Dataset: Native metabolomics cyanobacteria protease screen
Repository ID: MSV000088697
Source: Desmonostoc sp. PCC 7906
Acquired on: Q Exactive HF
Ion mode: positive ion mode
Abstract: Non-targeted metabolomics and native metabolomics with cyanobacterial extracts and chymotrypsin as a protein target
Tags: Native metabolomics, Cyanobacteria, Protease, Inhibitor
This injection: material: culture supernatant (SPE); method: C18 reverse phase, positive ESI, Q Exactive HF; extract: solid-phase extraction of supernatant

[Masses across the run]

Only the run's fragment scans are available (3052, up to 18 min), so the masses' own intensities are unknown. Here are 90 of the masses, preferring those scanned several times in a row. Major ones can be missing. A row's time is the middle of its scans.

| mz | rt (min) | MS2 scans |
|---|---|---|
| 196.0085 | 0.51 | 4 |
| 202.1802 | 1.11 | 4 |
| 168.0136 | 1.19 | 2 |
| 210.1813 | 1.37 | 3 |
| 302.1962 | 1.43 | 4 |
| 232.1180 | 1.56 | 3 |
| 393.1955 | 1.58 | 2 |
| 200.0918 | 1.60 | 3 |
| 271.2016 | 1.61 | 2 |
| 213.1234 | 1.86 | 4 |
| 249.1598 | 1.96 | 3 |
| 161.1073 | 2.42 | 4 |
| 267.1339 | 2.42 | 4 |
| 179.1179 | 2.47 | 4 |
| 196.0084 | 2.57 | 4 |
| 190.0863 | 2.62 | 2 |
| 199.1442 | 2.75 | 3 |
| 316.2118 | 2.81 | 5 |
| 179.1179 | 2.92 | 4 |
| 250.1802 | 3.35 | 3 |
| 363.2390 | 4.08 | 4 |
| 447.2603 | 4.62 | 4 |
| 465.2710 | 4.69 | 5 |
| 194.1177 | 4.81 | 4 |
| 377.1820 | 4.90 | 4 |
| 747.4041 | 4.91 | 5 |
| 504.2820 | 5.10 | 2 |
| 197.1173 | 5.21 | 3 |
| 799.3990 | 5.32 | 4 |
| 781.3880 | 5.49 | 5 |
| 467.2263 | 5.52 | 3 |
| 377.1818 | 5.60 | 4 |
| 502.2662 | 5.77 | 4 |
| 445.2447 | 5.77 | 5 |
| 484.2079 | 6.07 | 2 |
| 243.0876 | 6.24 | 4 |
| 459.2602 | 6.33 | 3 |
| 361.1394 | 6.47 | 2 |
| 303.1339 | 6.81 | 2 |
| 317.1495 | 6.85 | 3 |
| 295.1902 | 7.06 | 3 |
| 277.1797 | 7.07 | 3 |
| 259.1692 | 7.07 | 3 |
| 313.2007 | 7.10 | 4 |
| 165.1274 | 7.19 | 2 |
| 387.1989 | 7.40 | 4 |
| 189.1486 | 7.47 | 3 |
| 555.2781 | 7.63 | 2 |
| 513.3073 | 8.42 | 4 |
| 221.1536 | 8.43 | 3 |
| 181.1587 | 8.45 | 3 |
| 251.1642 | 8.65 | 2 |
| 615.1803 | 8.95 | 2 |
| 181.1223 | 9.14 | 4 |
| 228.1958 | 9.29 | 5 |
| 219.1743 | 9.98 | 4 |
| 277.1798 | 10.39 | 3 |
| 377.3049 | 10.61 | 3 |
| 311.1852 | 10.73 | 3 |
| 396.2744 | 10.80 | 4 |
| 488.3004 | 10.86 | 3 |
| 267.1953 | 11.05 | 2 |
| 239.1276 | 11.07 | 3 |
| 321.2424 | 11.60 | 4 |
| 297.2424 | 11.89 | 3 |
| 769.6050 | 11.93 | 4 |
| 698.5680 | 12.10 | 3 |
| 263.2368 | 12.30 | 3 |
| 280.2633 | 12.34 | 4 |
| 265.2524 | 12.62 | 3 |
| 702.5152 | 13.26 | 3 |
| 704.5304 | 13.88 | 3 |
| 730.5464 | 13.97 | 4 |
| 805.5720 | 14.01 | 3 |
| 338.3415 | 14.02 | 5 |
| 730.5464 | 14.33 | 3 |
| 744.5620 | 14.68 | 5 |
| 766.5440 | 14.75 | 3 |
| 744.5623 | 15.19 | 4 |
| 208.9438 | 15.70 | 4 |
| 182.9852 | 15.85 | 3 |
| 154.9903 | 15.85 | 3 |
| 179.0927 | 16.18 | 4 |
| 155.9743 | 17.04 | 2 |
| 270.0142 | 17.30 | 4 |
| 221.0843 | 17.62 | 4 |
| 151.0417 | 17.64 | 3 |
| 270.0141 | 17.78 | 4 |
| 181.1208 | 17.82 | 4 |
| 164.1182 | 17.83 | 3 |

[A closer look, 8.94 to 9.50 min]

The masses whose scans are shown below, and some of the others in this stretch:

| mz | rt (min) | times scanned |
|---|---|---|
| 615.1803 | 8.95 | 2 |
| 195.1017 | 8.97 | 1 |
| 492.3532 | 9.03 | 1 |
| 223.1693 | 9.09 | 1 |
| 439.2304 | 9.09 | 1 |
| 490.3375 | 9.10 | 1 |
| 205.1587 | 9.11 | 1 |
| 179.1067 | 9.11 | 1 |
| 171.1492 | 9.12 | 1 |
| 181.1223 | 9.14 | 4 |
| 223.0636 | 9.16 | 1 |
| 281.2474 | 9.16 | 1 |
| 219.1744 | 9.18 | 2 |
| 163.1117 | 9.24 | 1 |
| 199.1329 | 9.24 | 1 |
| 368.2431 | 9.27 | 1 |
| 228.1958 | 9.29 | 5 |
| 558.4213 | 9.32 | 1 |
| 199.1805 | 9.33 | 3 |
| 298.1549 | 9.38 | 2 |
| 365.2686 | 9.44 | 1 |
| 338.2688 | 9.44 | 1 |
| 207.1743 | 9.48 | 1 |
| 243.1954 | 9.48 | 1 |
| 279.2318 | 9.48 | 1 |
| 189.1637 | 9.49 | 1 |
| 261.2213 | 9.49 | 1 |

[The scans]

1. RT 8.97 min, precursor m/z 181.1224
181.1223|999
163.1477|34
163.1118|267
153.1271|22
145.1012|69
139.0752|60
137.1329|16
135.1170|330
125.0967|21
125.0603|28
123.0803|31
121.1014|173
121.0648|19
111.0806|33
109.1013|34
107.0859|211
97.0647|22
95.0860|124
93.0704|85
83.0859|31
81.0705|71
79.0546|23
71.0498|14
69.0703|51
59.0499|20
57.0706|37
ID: [M+H]+ of Dihydroactinidiolide (C11H16O2); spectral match. CC1(C)CCCC2(C)OC(=O)C=C12.
Fragment ions:
  m/z 57.0706 C4H9+ (C7H8O2 lost)
  m/z 59.0499 C3H7O+ (C8H10O lost)
  m/z 69.0703 C5H9+ (C6H8O2 lost)
  m/z 79.0546 C6H7+ (C5H10O2 lost)
  m/z 81.0705 C6H9+ (C5H8O2 lost)
  m/z 83.0859 C6H11+ (C5H6O2 lost)
  m/z 93.0704 C7H9+ (C4H8O2 lost)
  m/z 95.0860 C7H11+ (C4H6O2 lost)
  m/z 97.0647 C6H9O+ (C5H8O lost)
  m/z 107.0859 C8H11+ (C3H6O2 lost)
  m/z 109.1013 C8H13+ (C3H4O2 lost)
  m/z 121.0648 C8H9O+ (C3H8O lost)
  m/z 121.1014 C9H13+ (C2H4O2 lost)
  m/z 123.0803 C8H11O+ (C3H6O lost)
  m/z 125.0603 C7H9O2+ (C4H8 lost)
  m/z 135.1170 C10H15+ (CH2O2 lost)
  m/z 137.1329 C10H17+ (CO2 lost)
  m/z 139.0752 C8H11O2+ (C3H6 lost)
  m/z 145.1012 C11H13+ (2 H2O lost)
  m/z 153.1271 C10H17O+ (CO lost)
  m/z 163.1118 C11H15O+ (H2O lost)
  m/z 181.1223 C11H17O2+ precursor

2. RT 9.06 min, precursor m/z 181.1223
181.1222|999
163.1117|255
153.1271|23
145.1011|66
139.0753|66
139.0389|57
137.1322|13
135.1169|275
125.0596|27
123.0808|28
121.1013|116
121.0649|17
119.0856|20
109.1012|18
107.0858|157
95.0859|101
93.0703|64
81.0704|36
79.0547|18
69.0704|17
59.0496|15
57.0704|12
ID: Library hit: Dihydroactinidiolide; C11H16O2; [M+H]+; C1(=O)C=C2C(C)(C)CCCC2(C)O1.
Fragment ions:
  m/z 57.0704 C4H9+ (C7H8O2 lost)
  m/z 59.0496 C3H7O+ (C8H10O lost)
  m/z 69.0704 C5H9+ (C6H8O2 lost)
  m/z 79.0547 C6H7+ (C5H10O2 lost)
  m/z 81.0704 C6H9+ (C5H8O2 lost)
  m/z 93.0703 C7H9+ (C4H8O2 lost)
  m/z 95.0859 C7H11+ (C4H6O2 lost)
  m/z 107.0858 C8H11+ (C3H6O2 lost)
  m/z 109.1012 C8H13+ (C3H4O2 lost)
  m/z 119.0856 C9H11+ (C2H6O2 lost)
  m/z 121.0649 C8H9O+ (C3H8O lost)
  m/z 121.1013 C9H13+ (C2H4O2 lost)
  m/z 123.0808 C8H11O+ (C3H6O lost)
  m/z 125.0596 C7H9O2+ (C4H8 lost)
  m/z 135.1169 C10H15+ (CH2O2 lost)
  m/z 137.1322 C10H17+ (CO2 lost)
  m/z 139.0753 C8H11O2+ (C3H6 lost)
  m/z 145.1011 C11H13+ (2 H2O lost)
  m/z 153.1271 C10H17O+ (CO lost)
  m/z 163.1117 C11H15O+ (H2O lost)
  m/z 181.1222 C11H17O2+ precursor

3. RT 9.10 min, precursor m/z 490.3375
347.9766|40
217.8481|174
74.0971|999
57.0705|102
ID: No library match. Formula candidates: C25H48NO8+, score 0.36. Low-mass fragments fit 74.0971 C4H12N+, 57.0705 C4H9+.

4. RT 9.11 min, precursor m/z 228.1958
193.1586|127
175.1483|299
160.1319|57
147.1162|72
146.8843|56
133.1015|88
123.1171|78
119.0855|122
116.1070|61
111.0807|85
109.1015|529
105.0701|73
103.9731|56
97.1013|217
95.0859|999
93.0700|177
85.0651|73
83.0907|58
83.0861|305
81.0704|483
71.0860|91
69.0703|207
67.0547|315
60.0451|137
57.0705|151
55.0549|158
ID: Composition C13H26NO2+; not identified further.
Fragment ions:
  m/z 55.0549 C4H7+ (C9H19NO2 lost)
  m/z 57.0705 C4H9+ (C9H17NO2 lost)
  m/z 60.0451 C2H6NO+ (C11H20O lost)
  m/z 67.0547 C5H7+ (C8H19NO2 lost)
  m/z 69.0703 C5H9+ (C8H17NO2 lost)
  m/z 71.0860 C5H11+ (C8H15NO2 lost)
  m/z 81.0704 C6H9+ (C7H17NO2 lost)
  m/z 83.0861 C6H11+ (C7H15NO2 lost)
  m/z 85.0651 C5H9O+ (C8H17NO lost)
  m/z 93.0700 C7H9+
  m/z 95.0859 C7H11+ (C6H15NO2 lost)
  m/z 97.1013 C7H13+ (C6H13NO2 lost)
  m/z 105.0701 C8H9+
  m/z 109.1015 C8H13+ (C5H13NO2 lost)
  m/z 111.0807 C7H11O+ (C6H15NO lost)
  m/z 116.1070 C6H14NO+ (C7H12O lost)
  m/z 119.0855 C9H11+
  m/z 123.1171 C9H15+ (C4H11NO2 lost)
  m/z 133.1015 C10H13+
  m/z 175.1483 C13H19+ (2 H2O + NH3 lost)
  m/z 193.1586 C13H21O+ (H2O + NH3 lost)

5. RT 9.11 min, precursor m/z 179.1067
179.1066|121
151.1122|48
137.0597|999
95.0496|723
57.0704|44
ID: Composition C11H15O2+; not identified further.
Fragment ions:
  m/z 57.0704 C4H9+ (C7H6O2 lost)
  m/z 95.0496 C6H7O+ (C5H8O lost)
  m/z 137.0597 C8H9O2+ (C3H6 lost)
  m/z 151.1122 C10H15O+ (CO lost)
  m/z 179.1066 C11H15O2+ precursor

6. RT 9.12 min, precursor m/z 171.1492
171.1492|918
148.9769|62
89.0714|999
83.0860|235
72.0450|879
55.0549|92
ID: C9H19N2O+; most likely C9H18N2O as [M+H]+. No structure assigned.
Chance of each structure for C9H18N2O [M+H]+:
  3-Cyclohexyl-1,1-dimethylurea, CN(C)C(=O)NC1CCCCC1 (28%)
  none of these (72%)
Fragment ions:
  m/z 55.0549 C4H7+ (C5H12N2O lost)
  m/z 72.0450 C3H6NO+ (C6H13N lost)
  m/z 83.0860 C6H11+ (C3H8N2O lost)
  m/z 89.0714 C3H9N2O+ (C6H10 lost)
  m/z 171.1492 C9H19N2O+ precursor

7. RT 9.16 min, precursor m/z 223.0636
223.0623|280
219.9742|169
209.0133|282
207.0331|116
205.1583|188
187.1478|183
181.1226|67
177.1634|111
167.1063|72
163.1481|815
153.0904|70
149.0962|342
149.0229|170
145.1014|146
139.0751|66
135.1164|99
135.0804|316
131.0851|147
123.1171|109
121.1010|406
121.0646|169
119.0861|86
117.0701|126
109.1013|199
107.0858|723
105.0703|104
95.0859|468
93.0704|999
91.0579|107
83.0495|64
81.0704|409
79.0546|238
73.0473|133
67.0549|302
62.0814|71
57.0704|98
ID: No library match. Formula: undetermined. Low-mass fragments fit 135.0804 C9H11O+, 121.0646 C8H9O+, 119.0861 C9H11+, 117.0701 C9H9+, 107.0858 C8H11+, 105.0703 C8H9+, 95.0859 C7H11+, 93.0704 C7H9+, 83.0495 C5H7O+, 81.0704 C6H9+, 79.0546 C6H7+, 67.0549 C5H7+, 57.0704 C4H9+.

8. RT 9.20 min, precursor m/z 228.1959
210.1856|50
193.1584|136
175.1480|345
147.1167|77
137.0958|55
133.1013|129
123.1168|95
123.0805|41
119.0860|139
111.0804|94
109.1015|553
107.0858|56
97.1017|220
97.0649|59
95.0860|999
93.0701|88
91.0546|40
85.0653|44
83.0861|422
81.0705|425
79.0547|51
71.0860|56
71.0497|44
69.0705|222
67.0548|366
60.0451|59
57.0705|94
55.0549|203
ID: Composition C13H26NO2+; not identified further.
Fragment ions:
  m/z 55.0549 C4H7+ (C9H19NO2 lost)
  m/z 57.0705 C4H9+ (C9H17NO2 lost)
  m/z 60.0451 C2H6NO+ (C11H20O lost)
  m/z 67.0548 C5H7+ (C8H19NO2 lost)
  m/z 69.0705 C5H9+ (C8H17NO2 lost)
  m/z 71.0497 C4H7O+ (C9H19NO lost)
  m/z 71.0860 C5H11+ (C8H15NO2 lost)
  m/z 79.0547 C6H7+
  m/z 81.0705 C6H9+ (C7H17NO2 lost)
  m/z 83.0861 C6H11+ (C7H15NO2 lost)
  m/z 85.0653 C5H9O+ (C8H17NO lost)
  m/z 91.0546 C7H7+
  m/z 93.0701 C7H9+
  m/z 95.0860 C7H11+ (C6H15NO2 lost)
  m/z 97.0649 C6H9O+ (C7H17NO lost)
  m/z 97.1017 C7H13+ (C6H13NO2 lost)
  m/z 107.0858 C8H11+
  m/z 109.1015 C8H13+ (C5H13NO2 lost)
  m/z 111.0804 C7H11O+ (C6H15NO lost)
  m/z 119.0860 C9H11+
  m/z 123.0805 C8H11O+
  m/z 123.1168 C9H15+ (C4H11NO2 lost)
  m/z 133.1013 C10H13+
  m/z 147.1167 C11H15+
  m/z 175.1480 C13H19+ (2 H2O + NH3 lost)
  m/z 193.1584 C13H21O+ (H2O + NH3 lost)
  m/z 210.1856 C13H24NO+ (H2O lost)

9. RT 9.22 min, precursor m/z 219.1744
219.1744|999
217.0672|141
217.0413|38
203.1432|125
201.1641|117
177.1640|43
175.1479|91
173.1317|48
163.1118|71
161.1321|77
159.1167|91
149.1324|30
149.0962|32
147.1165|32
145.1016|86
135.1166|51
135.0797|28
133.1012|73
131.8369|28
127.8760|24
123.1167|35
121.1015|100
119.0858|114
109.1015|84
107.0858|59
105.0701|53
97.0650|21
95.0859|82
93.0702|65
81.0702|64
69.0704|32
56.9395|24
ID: Composition C15H23O+; not identified further.
Fragment ions:
  m/z 69.0704 C5H9+ (C10H14O lost)
  m/z 81.0702 C6H9+ (C9H14O lost)
  m/z 93.0702 C7H9+ (C8H14O lost)
  m/z 95.0859 C7H11+ (C8H12O lost)
  m/z 97.0650 C6H9O+ (C9H14 lost)
  m/z 105.0701 C8H9+ (C7H14O lost)
  m/z 107.0858 C8H11+ (C7H12O lost)
  m/z 109.1015 C8H13+ (C7H10O lost)
  m/z 119.0858 C9H11+ (C6H12O lost)
  m/z 121.1015 C9H13+ (C6H10O lost)
  m/z 123.1167 C9H15+ (C6H8O lost)
  m/z 133.1012 C10H13+ (C5H10O lost)
  m/z 135.1166 C10H15+ (C5H8O lost)
  m/z 145.1016 C11H13+ (C4H10O lost)
  m/z 147.1165 C11H15+ (C4H8O lost)
  m/z 149.0962 C10H13O+ (C5H10 lost)
  m/z 149.1324 C11H17+ (C4H6O lost)
  m/z 159.1167 C12H15+ (C3H8O lost)
  m/z 161.1321 C12H17+ (C3H6O lost)
  m/z 163.1118 C11H15O+ (C4H8 lost)
  m/z 175.1479 C13H19+ (C2H4O lost)
  m/z 177.1640 C13H21+ (C2H2O lost)
  m/z 201.1641 C15H21+ (H2O lost)
  m/z 203.1432 C14H19O+ (CH4 lost)
  m/z 219.1744 C15H23O+ precursor

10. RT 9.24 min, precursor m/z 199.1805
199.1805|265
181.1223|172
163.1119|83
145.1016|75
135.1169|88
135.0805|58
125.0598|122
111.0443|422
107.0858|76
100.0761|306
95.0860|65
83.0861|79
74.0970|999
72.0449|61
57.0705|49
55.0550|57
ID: Best ion formula, uncertain: C11H23N2O+. Likely class: Organic carbonic acids and derivatives.
Chance of each structure for C11H22N2O [M+H]+:
  3-cyclohexyl-1,1-diethylurea, CCN(CC)C(=O)NC1CCCCC1 (35%)
  1-butyl-3-cyclohexylurea, CCCCNC(=O)NC1CCCCC1 (6%)
  none of these (59%)
Fragment ions:
  m/z 55.0550 C4H7+ (C7H16N2O lost)
  m/z 57.0705 C4H9+ (C7H14N2O lost)
  m/z 72.0449 C3H6NO+ (C8H17N lost)
  m/z 74.0970 C4H12N+ (C7H11NO lost)
  m/z 83.0861 C6H11+ (C5H12N2O lost)
  m/z 95.0860 C7H11+ (C4H12N2O lost)
  m/z 100.0761 C5H10NO+ (C6H13N lost)
  m/z 107.0858 C8H11+
  m/z 135.1169 C10H15+
  m/z 199.1805 C11H23N2O+ precursor

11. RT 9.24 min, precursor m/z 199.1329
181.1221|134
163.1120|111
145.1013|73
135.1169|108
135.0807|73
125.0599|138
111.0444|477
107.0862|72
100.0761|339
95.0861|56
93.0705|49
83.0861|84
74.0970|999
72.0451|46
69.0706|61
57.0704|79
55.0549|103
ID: C11H19O3+; most likely C11H18O3 as [M+H]+. No structure assigned. Some main peaks are unassigned, so the spectrum may be mixed.

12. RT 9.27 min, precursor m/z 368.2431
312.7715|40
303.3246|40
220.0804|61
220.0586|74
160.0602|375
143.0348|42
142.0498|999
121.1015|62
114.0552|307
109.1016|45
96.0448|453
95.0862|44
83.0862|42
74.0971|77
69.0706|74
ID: C20H34NO5+; most likely C20H33NO5 as [M+H]+. No structure assigned.
Fragment ions:
  m/z 69.0706 C5H9+
  m/z 74.0971 C4H12N+
  m/z 83.0862 C6H11+
  m/z 95.0862 C7H11+
  m/z 96.0448 C5H6NO+
  m/z 109.1016 C8H13+
  m/z 114.0552 C5H8NO2+
  m/z 121.1015 C9H13+
  m/z 142.0498 C6H8NO3+
  m/z 143.0348 C6H7O4+
  m/z 160.0602 C6H10NO4+

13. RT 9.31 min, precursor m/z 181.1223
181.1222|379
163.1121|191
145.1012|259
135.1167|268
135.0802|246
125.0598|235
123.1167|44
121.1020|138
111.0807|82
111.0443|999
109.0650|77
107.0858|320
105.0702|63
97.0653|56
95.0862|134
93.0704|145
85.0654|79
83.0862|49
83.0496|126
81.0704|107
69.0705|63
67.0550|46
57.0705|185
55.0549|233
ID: C11H17O2+; most likely C11H16O2 as [M+H]+. No structure assigned.
Fragment ions:
  m/z 55.0549 C4H7+ (C7H10O2 lost)
  m/z 57.0705 C4H9+ (C7H8O2 lost)
  m/z 67.0550 C5H7+ (C6H10O2 lost)
  m/z 69.0705 C5H9+ (C6H8O2 lost)
  m/z 81.0704 C6H9+ (C5H8O2 lost)
  m/z 83.0496 C5H7O+ (C6H10O lost)
  m/z 83.0862 C6H11+ (C5H6O2 lost)
  m/z 85.0654 C5H9O+ (C6H8O lost)
  m/z 93.0704 C7H9+ (C4H8O2 lost)
  m/z 95.0862 C7H11+ (C4H6O2 lost)
  m/z 97.0653 C6H9O+ (C5H8O lost)
  m/z 105.0702 C8H9+ (C3H8O2 lost)
  m/z 107.0858 C8H11+ (C3H6O2 lost)
  m/z 109.0650 C7H9O+ (C4H8O lost)
  m/z 111.0443 C6H7O2+ (C5H10 lost)
  m/z 111.0807 C7H11O+ (C4H6O lost)
  m/z 121.1020 C9H13+ (C2H4O2 lost)
  m/z 123.1167 C9H15+ (C2H2O2 lost)
  m/z 125.0598 C7H9O2+ (C4H8 lost)
  m/z 135.0802 C9H11O+ (C2H6O lost)
  m/z 135.1167 C10H15+ (CH2O2 lost)
  m/z 145.1012 C11H13+ (2 H2O lost)
  m/z 163.1121 C11H15O+ (H2O lost)
  m/z 181.1222 C11H17O2+ precursor

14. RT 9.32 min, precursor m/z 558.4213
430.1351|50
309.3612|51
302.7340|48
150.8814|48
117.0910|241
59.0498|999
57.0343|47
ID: PPG (9), CC(O)COC(C)COC(C)COC(C)COC(C)COC(C)COC(C)COC(C)COC(C)CO; C27H56O10, [M+NH4]+. No standard was run.
Chance of each structure for C27H56O10 [M+NH4]+:
  PPG (9), CC(O)COC(C)COC(C)COC(C)COC(C)COC(C)COC(C)COC(C)COC(C)CO (96%)
  none of these (4%)
Fragment ions:
  m/z 57.0343 C3H5O+
  m/z 59.0498 C3H7O+
  m/z 117.0910 C6H13O2+

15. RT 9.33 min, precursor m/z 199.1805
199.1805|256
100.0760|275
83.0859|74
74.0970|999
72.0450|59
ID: C11H23N2O+; most likely C11H22N2O as [M+H]+. No structure assigned.
Chance of each structure for C11H22N2O [M+H]+:
  3-cyclohexyl-1,1-diethylurea, CCN(CC)C(=O)NC1CCCCC1 (20%)
  none of these (80%)
Fragment ions:
  m/z 72.0450 C3H6NO+ (C8H17N lost)
  m/z 74.0970 C4H12N+ (C7H11NO lost)
  m/z 83.0859 C6H11+ (C5H12N2O lost)
  m/z 100.0760 C5H10NO+ (C6H13N lost)
  m/z 199.1805 C11H23N2O+ precursor

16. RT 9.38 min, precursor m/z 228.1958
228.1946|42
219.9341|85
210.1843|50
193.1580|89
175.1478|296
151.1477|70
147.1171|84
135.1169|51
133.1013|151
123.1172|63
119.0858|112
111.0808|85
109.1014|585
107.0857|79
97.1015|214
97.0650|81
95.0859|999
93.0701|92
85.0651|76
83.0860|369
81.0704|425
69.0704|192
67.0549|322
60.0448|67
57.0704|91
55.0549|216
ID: Composition C13H26NO2+; not identified further.
Fragment ions:
  m/z 55.0549 C4H7+ (C9H19NO2 lost)
  m/z 57.0704 C4H9+ (C9H17NO2 lost)
  m/z 60.0448 C2H6NO+ (C11H20O lost)
  m/z 67.0549 C5H7+ (C8H19NO2 lost)
  m/z 69.0704 C5H9+ (C8H17NO2 lost)
  m/z 81.0704 C6H9+ (C7H17NO2 lost)
  m/z 83.0860 C6H11+ (C7H15NO2 lost)
  m/z 85.0651 C5H9O+ (C8H17NO lost)
  m/z 93.0701 C7H9+
  m/z 95.0859 C7H11+ (C6H15NO2 lost)
  m/z 97.0650 C6H9O+ (C7H17NO lost)
  m/z 97.1015 C7H13+ (C6H13NO2 lost)
  m/z 107.0857 C8H11+
  m/z 109.1014 C8H13+ (C5H13NO2 lost)
  m/z 111.0808 C7H11O+ (C6H15NO lost)
  m/z 119.0858 C9H11+
  m/z 123.1172 C9H15+ (C4H11NO2 lost)
  m/z 133.1013 C10H13+
  m/z 135.1169 C10H15+
  m/z 147.1171 C11H15+
  m/z 151.1477 C11H19+ (C2H7NO2 lost)
  m/z 175.1478 C13H19+ (2 H2O + NH3 lost)
  m/z 228.1946 C13H26NO2+ precursor

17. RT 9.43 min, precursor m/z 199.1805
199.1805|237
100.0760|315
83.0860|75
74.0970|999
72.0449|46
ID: C11H23N2O+; most likely C11H22N2O as [M+H]+. No structure assigned.
Chance of each structure for C11H22N2O [M+H]+:
  3-cyclohexyl-1,1-diethylurea, CCN(CC)C(=O)NC1CCCCC1 (20%)
  none of these (80%)
Fragment ions:
  m/z 72.0449 C3H6NO+ (C8H17N lost)
  m/z 74.0970 C4H12N+ (C7H11NO lost)
  m/z 83.0860 C6H11+ (C5H12N2O lost)
  m/z 100.0760 C5H10NO+ (C6H13N lost)
  m/z 199.1805 C11H23N2O+ precursor

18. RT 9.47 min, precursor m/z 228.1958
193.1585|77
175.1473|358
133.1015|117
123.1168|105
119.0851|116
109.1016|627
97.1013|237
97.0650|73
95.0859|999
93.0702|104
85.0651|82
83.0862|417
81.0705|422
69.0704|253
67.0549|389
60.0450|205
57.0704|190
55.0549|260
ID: Composition C13H26NO2+; not identified further.
Fragment ions:
  m/z 55.0549 C4H7+ (C9H19NO2 lost)
  m/z 57.0704 C4H9+ (C9H17NO2 lost)
  m/z 60.0450 C2H6NO+ (C11H20O lost)
  m/z 67.0549 C5H7+ (C8H19NO2 lost)
  m/z 69.0704 C5H9+ (C8H17NO2 lost)
  m/z 81.0705 C6H9+ (C7H17NO2 lost)
  m/z 83.0862 C6H11+ (C7H15NO2 lost)
  m/z 85.0651 C5H9O+ (C8H17NO lost)
  m/z 93.0702 C7H9+
  m/z 95.0859 C7H11+ (C6H15NO2 lost)
  m/z 97.0650 C6H9O+ (C7H17NO lost)
  m/z 97.1013 C7H13+ (C6H13NO2 lost)
  m/z 109.1016 C8H13+ (C5H13NO2 lost)
  m/z 119.0851 C9H11+
  m/z 123.1168 C9H15+ (C4H11NO2 lost)
  m/z 133.1015 C10H13+
  m/z 193.1585 C13H21O+ (H2O + NH3 lost)

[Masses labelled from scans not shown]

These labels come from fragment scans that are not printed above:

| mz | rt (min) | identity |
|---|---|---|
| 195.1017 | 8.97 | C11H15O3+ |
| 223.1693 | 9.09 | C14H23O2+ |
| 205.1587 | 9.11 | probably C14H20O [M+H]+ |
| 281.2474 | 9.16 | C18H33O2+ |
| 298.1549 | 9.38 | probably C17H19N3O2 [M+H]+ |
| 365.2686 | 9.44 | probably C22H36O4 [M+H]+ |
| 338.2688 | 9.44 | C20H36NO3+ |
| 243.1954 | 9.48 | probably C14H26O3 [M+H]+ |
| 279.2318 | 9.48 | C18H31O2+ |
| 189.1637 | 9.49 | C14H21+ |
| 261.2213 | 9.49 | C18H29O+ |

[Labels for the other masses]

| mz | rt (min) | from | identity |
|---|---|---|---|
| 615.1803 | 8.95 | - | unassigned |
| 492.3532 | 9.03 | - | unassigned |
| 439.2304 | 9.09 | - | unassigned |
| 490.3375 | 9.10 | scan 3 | unassigned |
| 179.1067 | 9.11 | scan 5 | C11H15O2+ |
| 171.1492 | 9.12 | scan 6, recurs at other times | probably C9H18N2O [M+H]+ (perhaps background, or a peak's tail) |
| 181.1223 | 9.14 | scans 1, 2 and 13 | putatively Dihydroactinidiolide, C11H16O2 [M+H]+ |
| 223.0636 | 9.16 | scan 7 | unassigned |
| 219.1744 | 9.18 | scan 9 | C15H23O+ |
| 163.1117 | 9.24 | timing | probably [M+H-2H2O]+ of the molecule that gives 199.1329 (C11H18O3) |
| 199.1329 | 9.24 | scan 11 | probably C11H18O3 [M+H]+ (the spectrum may be mixed) |
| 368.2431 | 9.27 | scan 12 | probably C20H33NO5 [M+H]+ |
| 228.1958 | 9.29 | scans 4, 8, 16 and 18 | C13H26NO2+ |
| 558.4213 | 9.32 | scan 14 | PPG (9), C27H56O10 [M+NH4]+, usually a lab contaminant |
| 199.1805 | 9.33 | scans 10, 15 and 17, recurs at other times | probably C11H22N2O [M+H]+ (perhaps background, or a peak's tail) |
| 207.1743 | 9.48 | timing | probably [M+H-2H2O]+ of the molecule that gives 243.1954 (C14H26O3) |

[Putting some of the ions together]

- At 9.24 min, 2 masses probably come from one molecule, C11H18O3: 199.1329 [M+H]+ and 163.1117 [M+H-2H2O]+.
- At 9.48 min, 2 masses probably come from one molecule, C14H26O3: 243.1954 [M+H]+ and 207.1743 [M+H-2H2O]+.